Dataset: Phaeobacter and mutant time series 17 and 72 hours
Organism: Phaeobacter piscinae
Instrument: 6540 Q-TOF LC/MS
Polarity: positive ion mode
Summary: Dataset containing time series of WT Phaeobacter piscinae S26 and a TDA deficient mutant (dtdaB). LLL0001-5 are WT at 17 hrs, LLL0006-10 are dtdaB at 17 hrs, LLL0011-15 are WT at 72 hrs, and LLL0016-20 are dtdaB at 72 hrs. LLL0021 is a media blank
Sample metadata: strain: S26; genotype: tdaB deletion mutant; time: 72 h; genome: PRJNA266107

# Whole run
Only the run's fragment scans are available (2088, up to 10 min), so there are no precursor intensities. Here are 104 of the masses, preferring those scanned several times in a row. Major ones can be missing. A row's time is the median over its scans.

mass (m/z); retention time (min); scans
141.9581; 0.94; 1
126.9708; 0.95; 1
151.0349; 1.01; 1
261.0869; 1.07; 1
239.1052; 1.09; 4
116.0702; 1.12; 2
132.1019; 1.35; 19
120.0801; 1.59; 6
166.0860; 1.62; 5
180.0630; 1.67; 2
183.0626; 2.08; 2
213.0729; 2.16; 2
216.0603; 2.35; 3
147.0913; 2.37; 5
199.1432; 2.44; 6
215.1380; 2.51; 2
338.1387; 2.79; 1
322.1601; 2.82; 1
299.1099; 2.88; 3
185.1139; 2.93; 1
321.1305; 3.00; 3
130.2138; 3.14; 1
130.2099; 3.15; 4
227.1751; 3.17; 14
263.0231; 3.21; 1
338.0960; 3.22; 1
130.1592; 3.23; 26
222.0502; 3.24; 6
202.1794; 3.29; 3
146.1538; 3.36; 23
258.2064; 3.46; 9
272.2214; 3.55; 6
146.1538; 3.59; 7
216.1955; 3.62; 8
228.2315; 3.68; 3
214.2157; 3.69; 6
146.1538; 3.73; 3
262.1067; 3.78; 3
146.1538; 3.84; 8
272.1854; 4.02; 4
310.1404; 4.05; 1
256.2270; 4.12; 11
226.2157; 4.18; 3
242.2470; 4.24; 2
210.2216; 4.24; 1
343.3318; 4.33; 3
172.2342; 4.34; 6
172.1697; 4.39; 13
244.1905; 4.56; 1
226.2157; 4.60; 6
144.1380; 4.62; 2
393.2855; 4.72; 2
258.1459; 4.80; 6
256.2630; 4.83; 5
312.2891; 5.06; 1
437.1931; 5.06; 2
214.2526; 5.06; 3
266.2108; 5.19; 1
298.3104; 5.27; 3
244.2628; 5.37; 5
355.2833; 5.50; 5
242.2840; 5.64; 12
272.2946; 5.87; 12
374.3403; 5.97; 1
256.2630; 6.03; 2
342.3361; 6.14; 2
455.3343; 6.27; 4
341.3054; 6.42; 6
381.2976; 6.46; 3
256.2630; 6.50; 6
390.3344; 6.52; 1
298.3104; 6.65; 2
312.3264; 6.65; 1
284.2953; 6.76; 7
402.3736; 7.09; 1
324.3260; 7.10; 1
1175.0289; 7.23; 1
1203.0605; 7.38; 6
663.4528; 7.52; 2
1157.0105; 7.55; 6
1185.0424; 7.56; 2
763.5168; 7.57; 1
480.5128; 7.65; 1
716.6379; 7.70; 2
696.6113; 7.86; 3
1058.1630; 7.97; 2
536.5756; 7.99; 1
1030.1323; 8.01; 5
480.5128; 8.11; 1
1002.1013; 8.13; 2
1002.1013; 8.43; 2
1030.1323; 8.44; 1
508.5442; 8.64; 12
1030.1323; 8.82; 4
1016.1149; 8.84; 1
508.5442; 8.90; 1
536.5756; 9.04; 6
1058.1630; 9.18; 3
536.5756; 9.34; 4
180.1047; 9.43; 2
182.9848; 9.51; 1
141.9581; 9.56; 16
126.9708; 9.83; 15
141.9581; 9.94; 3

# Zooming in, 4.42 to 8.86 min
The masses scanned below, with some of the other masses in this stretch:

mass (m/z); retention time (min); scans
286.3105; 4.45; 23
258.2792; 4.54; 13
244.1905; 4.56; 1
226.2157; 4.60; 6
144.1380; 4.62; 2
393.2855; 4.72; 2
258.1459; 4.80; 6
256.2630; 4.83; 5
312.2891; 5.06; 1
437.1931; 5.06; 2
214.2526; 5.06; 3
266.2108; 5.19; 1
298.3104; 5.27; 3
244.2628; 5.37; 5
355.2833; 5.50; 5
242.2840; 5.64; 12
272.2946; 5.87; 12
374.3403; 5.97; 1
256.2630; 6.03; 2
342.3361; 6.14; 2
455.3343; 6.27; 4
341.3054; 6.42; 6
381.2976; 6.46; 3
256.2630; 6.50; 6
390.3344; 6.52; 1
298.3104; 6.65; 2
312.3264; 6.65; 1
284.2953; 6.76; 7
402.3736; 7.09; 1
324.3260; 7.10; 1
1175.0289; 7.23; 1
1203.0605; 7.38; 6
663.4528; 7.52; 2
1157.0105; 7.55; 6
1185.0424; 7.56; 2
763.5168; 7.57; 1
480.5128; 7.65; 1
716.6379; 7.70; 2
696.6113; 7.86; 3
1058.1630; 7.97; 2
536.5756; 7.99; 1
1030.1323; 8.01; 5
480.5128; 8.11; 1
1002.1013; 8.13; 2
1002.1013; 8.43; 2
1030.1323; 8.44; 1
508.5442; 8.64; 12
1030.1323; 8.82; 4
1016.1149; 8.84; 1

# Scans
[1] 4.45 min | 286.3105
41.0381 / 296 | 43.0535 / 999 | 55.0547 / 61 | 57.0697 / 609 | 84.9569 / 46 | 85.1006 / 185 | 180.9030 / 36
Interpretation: Ion formula C18H40NO+; adduct and structure open. (p = 0.93).
Annotated peaks:
41.0381 C3H5+
43.0535 C3H7+
55.0547 C4H7+
57.0697 C4H9+
85.1006 C6H13+

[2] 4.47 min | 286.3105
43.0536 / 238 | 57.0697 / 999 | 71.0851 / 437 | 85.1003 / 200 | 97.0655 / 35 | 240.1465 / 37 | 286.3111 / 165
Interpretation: Ion formula C18H40NO+; adduct and structure open. (p = 1.00).
Annotated peaks:
43.0536 C3H7+
57.0697 C4H9+
71.0851 C5H11+
85.1003 C6H13+
286.3111 precursor

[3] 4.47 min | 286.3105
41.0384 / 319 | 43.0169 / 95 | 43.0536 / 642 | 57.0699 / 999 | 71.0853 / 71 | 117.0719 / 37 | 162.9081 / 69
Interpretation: Ion formula C18H40NO+; adduct and structure open. (p = 0.93).
Annotated peaks:
41.0384 C3H5+
43.0169 C2H3O+
43.0536 C3H7+
57.0699 C4H9+
71.0853 C5H11+

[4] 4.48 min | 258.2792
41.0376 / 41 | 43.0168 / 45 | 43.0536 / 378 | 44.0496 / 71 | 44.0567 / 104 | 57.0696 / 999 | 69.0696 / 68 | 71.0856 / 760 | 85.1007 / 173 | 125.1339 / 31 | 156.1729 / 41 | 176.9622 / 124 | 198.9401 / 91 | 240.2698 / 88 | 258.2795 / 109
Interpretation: Ion formula C16H36NO+; adduct and structure open. (p = 0.99).
Annotated peaks:
41.0376 C3H5+
43.0168 C2H3O+
43.0536 C3H7+
44.0496 C2H6N+
57.0696 C4H9+
69.0696 C5H9+
71.0856 C5H11+
85.1007 C6H13+
240.2698 C16H34N+ (loss of H2O)
258.2795 precursor

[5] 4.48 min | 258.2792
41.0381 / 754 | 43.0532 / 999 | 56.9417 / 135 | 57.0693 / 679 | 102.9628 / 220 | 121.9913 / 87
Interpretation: Ion formula C16H36NO+; adduct and structure open. (p = 0.96).
Annotated peaks:
41.0381 C3H5+
43.0532 C3H7+
57.0693 C4H9+

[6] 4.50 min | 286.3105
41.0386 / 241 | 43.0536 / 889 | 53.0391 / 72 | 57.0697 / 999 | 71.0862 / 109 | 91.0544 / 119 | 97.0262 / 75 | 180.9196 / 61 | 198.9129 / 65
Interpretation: Ion formula C18H40NO+; adduct and structure open. (p = 0.93).
Annotated peaks:
41.0386 C3H5+
43.0536 C3H7+
53.0391 C4H5+
57.0697 C4H9+
71.0862 C5H11+

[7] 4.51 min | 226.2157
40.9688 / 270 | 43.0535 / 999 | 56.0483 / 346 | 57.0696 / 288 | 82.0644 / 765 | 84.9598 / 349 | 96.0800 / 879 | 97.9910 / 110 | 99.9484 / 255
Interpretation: Ion formula C14H28NO+; adduct and structure open. (p = 0.94).
Annotated peaks:
43.0535 C3H7+
56.0483 C3H6N+
57.0696 C4H9+
82.0644 C5H8N+
96.0800 C6H10N+
Candidates for C14H27NO [M+H]+, with the chance of each:
Koreenceine C, CCCCCCCC(O)CC1=NCCCC1, p=0.20
4-tert-butyl-N-[(2-methylpropan-2-yl)oxy]cyclohexan-1-imine, CC(C)(C)ON=C1CCC(C(C)(C)C)CC1, p=0.04
not listed, p=0.76

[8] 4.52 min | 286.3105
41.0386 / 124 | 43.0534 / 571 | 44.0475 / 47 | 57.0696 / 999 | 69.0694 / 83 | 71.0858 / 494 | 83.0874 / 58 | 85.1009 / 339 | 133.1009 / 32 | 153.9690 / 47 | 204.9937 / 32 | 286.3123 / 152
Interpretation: Ion formula C18H40NO+; adduct and structure open. (p = 1.00).
Annotated peaks:
41.0386 C3H5+
43.0534 C3H7+
57.0696 C4H9+
69.0694 C5H9+
71.0858 C5H11+
85.1009 C6H13+
286.3123 precursor

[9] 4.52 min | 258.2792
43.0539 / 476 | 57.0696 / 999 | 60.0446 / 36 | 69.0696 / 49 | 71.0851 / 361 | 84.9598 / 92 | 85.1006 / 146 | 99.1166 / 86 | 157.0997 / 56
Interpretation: Ion formula C16H36NO+; adduct and structure open. (p = 0.99).
Annotated peaks:
43.0539 C3H7+
57.0696 C4H9+
69.0696 C5H9+
71.0851 C5H11+
85.1006 C6H13+
99.1166 C7H15+

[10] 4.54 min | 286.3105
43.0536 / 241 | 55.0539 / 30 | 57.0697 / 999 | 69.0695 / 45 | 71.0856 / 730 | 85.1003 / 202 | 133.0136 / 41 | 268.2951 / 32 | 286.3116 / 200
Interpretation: Ion formula C18H40NO+; adduct and structure open. (p = 1.00).
Annotated peaks:
43.0536 C3H7+
57.0697 C4H9+
69.0695 C5H9+
71.0856 C5H11+
85.1003 C6H13+
286.3116 precursor

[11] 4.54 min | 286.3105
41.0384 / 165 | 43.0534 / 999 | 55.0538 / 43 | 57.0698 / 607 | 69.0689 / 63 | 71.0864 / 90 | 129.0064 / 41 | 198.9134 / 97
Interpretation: Ion formula C18H40NO+; adduct and structure open. (p = 0.93).
Annotated peaks:
41.0384 C3H5+
43.0534 C3H7+
55.0538 C4H7+
57.0698 C4H9+
69.0689 C5H9+
71.0864 C5H11+

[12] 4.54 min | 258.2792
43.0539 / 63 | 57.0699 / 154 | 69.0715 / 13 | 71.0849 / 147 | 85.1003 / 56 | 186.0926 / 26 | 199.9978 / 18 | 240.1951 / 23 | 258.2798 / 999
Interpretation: Ion formula C16H36NO+; adduct and structure open. (p = 1.00).
Annotated peaks:
43.0539 C3H7+
57.0699 C4H9+
71.0849 C5H11+
85.1003 C6H13+
258.2798 precursor

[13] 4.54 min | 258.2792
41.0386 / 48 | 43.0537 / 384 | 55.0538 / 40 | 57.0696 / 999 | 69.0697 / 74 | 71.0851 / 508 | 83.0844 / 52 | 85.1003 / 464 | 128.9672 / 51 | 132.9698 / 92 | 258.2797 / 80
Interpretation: Ion formula C16H36NO+; adduct and structure open. (p = 1.00).
Annotated peaks:
41.0386 C3H5+
43.0537 C3H7+
57.0696 C4H9+
69.0697 C5H9+
71.0851 C5H11+
83.0844 C6H11+
85.1003 C6H13+
258.2797 precursor

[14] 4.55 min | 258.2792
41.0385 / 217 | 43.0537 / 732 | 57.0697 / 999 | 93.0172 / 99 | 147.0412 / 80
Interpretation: Ion formula C16H36NO+; adduct and structure open. (p = 0.96).
Annotated peaks:
41.0385 C3H5+
43.0537 C3H7+
57.0697 C4H9+

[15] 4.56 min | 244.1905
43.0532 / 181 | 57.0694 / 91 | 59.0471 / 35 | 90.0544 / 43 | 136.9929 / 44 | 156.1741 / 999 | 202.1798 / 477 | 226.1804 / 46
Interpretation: Likely formula C13H25NO3 ([M+H]+, ion C13H26NO3+). (p = 0.98).
Annotated peaks:
43.0532 C3H7+
57.0694 C4H9+
90.0544 C3H8NO2+
156.1741 C10H22N+ (loss of C3H4O3)
202.1798 C11H24NO2+ (loss of C2H2O)
226.1804 C13H24NO2+ (loss of H2O)
Candidates for C13H25NO3 [M+H]+, with the chance of each:
CCCCCCCCN(C(C)=O)C(C)C(=O)O (in silico), p=0.07
2-acetamidoundecanoic acid, CCCCCCCCCC(NC(C)=O)C(=O)O, p=0.06
not listed, p=0.87

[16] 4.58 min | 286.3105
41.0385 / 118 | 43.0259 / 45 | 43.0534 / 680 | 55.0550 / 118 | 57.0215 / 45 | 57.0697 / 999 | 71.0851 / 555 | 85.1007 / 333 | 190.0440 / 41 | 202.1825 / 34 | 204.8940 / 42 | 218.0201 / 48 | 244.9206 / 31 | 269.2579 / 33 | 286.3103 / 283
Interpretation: Ion formula C18H40NO+; adduct and structure open. (p = 0.93).
Annotated peaks:
41.0385 C3H5+
43.0534 C3H7+
55.0550 C4H7+
57.0697 C4H9+
71.0851 C5H11+
85.1007 C6H13+
286.3103 precursor

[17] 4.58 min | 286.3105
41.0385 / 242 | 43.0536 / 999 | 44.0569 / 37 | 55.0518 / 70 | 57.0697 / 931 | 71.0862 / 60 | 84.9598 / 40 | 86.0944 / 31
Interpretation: Ion formula C18H40NO+; adduct and structure open. (p = 0.93).
Annotated peaks:
41.0385 C3H5+
43.0536 C3H7+
57.0697 C4H9+
71.0862 C5H11+

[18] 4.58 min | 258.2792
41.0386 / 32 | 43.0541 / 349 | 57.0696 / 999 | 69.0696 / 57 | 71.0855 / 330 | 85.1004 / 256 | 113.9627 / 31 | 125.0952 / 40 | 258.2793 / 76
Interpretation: Ion formula C16H36NO+; adduct and structure open. (p = 0.99).
Annotated peaks:
43.0541 C3H7+
57.0696 C4H9+
69.0696 C5H9+
71.0855 C5H11+
85.1004 C6H13+
258.2793 precursor

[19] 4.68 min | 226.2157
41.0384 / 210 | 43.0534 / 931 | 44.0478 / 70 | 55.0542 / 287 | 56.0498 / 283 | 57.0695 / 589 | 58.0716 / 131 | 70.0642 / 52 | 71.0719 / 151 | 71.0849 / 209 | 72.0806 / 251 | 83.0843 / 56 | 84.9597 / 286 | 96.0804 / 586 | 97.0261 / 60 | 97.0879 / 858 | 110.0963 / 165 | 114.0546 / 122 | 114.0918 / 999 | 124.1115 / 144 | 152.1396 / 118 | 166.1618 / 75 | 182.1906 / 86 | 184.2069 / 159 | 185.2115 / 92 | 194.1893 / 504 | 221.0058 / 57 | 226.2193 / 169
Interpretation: Ion formula C14H28NO+; adduct and structure open. (p = 1.00).
Annotated peaks:
41.0384 C3H5+
43.0534 C3H7+
55.0542 C4H7+
56.0498 C3H6N+
57.0695 C4H9+
70.0642 C4H8N+
71.0849 C5H11+
72.0806 C4H10N+
83.0843 C6H11+
96.0804 C6H10N+
110.0963 C7H12N+
114.0918 C6H12NO+
124.1115 C8H14N+
182.1906 C12H24N+ (loss of C2H4O)
184.2069 C12H26N+ (loss of C2H2O)
194.1893 C13H24N+ (loss of CH4O)

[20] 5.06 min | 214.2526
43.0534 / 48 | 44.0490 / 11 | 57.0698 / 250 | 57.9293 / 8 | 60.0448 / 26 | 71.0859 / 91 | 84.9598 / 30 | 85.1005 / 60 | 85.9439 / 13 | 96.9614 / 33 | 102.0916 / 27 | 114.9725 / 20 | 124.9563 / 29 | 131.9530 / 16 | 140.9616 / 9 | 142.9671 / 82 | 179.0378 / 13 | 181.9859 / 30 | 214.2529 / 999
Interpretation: Ion formula C14H32N+; adduct and structure open. (p = 1.00).
Annotated peaks:
43.0534 C3H7+
44.0490 C2H6N+
57.0698 C4H9+
71.0859 C5H11+
85.1005 C6H13+
214.2529 precursor

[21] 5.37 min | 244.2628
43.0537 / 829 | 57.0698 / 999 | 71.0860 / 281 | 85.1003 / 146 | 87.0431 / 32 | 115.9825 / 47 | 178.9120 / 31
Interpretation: Ion formula C15H34NO+; adduct and structure open. (p = 1.00).
Annotated peaks:
43.0537 C3H7+
57.0698 C4H9+
71.0860 C5H11+
85.1003 C6H13+

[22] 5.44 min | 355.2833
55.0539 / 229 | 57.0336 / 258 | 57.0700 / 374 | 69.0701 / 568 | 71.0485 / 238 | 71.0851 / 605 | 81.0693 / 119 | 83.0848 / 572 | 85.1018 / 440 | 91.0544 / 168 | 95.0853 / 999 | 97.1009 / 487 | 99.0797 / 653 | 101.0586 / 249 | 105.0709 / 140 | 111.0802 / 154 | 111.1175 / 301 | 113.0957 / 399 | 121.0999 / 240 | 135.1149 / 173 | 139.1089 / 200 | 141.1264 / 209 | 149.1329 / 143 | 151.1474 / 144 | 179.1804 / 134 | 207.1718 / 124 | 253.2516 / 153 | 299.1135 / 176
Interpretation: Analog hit: MG 16:1 | [M+H-H2O]+ | delta +44.0262 | +C2H4O. 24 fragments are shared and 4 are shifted. That gives C21H39O4+. The formula is firmer than the structure.
Annotated peaks:
55.0539 C4H7+
57.0336 C3H5O+
57.0700 C4H9+
69.0701 C5H9+
71.0485 C4H7O+
71.0851 C5H11+
81.0693 C6H9+
83.0848 C6H11+
85.1018 C6H13+
95.0853 C7H11+
97.1009 C7H13+
99.0797 C6H11O+
101.0586 C5H9O2+
105.0709 C8H9+
111.0802 C7H11O+
111.1175 C8H15+
113.0957 C7H13O+
121.0999 C9H13+
141.1264 C9H17O+
149.1329 C11H17+
151.1474 C11H19+

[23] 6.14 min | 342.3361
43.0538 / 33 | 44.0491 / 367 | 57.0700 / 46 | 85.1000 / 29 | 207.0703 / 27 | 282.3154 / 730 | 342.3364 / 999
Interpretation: Likely formula C21H43NO2 ([M+H]+, ion C21H44NO2+). (p = 0.99).
Annotated peaks:
43.0538 C3H7+
44.0491 C2H6N+
57.0700 C4H9+
85.1000 C6H13+
282.3154 C19H40N+ (loss of C2H4O2)
342.3364 precursor
Candidates for C21H43NO2 [M+H]+, with the chance of each:
3-(octadecylamino)propanoic acid, CCCCCCCCCCCCCCCCCCNCCC(=O)O, p=0.41
not listed, p=0.59

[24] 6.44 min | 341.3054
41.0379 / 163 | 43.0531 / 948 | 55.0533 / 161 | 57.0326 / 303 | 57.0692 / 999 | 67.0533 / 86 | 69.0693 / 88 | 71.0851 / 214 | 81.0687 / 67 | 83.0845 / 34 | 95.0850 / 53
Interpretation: Likely formula C21H40O3 ([M+H]+, ion C21H41O3+). (p = 0.75).
Annotated peaks:
41.0379 C3H5+
43.0531 C3H7+
55.0533 C4H7+
57.0326 C3H5O+
57.0692 C4H9+
67.0533 C5H7+
69.0693 C5H9+
71.0851 C5H11+
81.0687 C6H9+
95.0850 C7H11+
Candidates for C21H40O3 [M+H]+, with the chance of each:
Glycidyl stearate, CCCCCCCCCCCCCCCCCC(=O)OCC1CO1, p=0.33
oxiran-2-ylmethyl 16-methylheptadecanoate, CC(C)CCCCCCCCCCCCCCC(=O)OCC1CO1, p=0.04
oxiran-2-ylmethyl 2-octyldecanoate, CCCCCCCCC(CCCCCCCC)C(=O)OCC1CO1, p=0.04
not listed, p=0.59

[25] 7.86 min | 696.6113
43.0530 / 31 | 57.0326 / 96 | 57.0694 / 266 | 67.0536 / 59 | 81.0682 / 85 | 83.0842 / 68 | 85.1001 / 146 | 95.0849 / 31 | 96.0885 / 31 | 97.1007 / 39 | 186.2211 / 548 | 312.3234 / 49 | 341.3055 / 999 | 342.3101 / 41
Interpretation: Tentative formulas, best first: C42H82NO6+ 0.87. The first would be C42H78O6 as [M+NH4]+. Assuming C42H82NO6+: fragments: 341.3055 C21H41O3+, 186.2211 C12H28N+, 85.1001 C6H13+, 67.0536 C5H7+, 57.0694 C4H9+, 57.0326 C3H5O+.

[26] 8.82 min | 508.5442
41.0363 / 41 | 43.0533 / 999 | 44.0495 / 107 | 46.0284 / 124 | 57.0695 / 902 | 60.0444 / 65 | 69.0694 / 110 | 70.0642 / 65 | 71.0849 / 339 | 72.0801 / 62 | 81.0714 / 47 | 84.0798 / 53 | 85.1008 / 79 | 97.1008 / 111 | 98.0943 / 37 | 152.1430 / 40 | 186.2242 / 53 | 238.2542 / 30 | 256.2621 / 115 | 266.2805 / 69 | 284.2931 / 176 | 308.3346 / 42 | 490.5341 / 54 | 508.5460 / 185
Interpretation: Best ion formula, uncertain: C34H70NO+. (p = 0.82).
Annotated peaks:
43.0533 C3H7+
44.0495 C2H6N+
46.0284 CH4NO+
57.0695 C4H9+
60.0444 C2H6NO+
69.0694 C5H9+
70.0642 C4H8N+
71.0849 C5H11+
72.0801 C4H10N+
84.0798 C5H10N+
85.1008 C6H13+
97.1008 C7H13+
256.2621 C16H34NO+
284.2931 C18H38NO+
490.5341 C34H68N+ (loss of H2O)
508.5460 precursor

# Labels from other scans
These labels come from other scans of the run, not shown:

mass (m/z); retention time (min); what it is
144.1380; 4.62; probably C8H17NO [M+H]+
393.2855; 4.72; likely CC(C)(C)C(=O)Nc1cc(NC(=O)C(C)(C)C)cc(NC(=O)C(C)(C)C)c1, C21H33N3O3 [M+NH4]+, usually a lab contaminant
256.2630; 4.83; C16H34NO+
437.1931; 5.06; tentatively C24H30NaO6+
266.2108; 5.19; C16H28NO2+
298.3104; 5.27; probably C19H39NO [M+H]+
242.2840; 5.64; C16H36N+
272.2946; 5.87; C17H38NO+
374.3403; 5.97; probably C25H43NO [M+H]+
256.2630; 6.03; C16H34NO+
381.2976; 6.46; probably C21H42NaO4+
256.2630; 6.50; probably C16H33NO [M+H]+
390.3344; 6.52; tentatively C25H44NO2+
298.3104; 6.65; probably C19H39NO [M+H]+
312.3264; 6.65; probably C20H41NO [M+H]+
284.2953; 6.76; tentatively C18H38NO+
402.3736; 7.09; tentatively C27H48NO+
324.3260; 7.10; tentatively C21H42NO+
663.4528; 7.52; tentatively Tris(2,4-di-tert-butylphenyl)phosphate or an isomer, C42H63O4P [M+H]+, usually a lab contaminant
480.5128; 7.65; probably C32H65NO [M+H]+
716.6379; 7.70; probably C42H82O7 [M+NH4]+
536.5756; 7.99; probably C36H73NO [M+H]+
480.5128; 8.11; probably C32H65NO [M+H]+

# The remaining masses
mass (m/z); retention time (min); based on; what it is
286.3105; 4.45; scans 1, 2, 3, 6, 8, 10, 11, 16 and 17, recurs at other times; C18H40NO+ (perhaps background, or a peak's tail)
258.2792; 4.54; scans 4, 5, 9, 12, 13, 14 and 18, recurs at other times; C16H36NO+ (perhaps background, or a peak's tail)
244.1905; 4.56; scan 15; probably C13H25NO3 [M+H]+
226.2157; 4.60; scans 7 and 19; C14H28NO+
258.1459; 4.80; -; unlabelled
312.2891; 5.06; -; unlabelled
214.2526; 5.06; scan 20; C14H32N+
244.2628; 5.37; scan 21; C15H34NO+
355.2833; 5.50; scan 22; C21H39O4+
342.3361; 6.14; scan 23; probably C21H43NO2 [M+H]+
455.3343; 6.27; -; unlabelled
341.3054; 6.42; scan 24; probably C21H40O3 [M+H]+
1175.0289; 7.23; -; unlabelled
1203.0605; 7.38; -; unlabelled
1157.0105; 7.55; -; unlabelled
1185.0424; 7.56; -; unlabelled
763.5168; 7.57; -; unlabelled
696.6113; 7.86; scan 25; unlabelled
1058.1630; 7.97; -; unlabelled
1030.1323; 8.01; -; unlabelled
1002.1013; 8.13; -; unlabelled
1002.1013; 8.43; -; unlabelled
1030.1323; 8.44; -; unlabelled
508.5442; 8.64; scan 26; tentatively C34H70NO+
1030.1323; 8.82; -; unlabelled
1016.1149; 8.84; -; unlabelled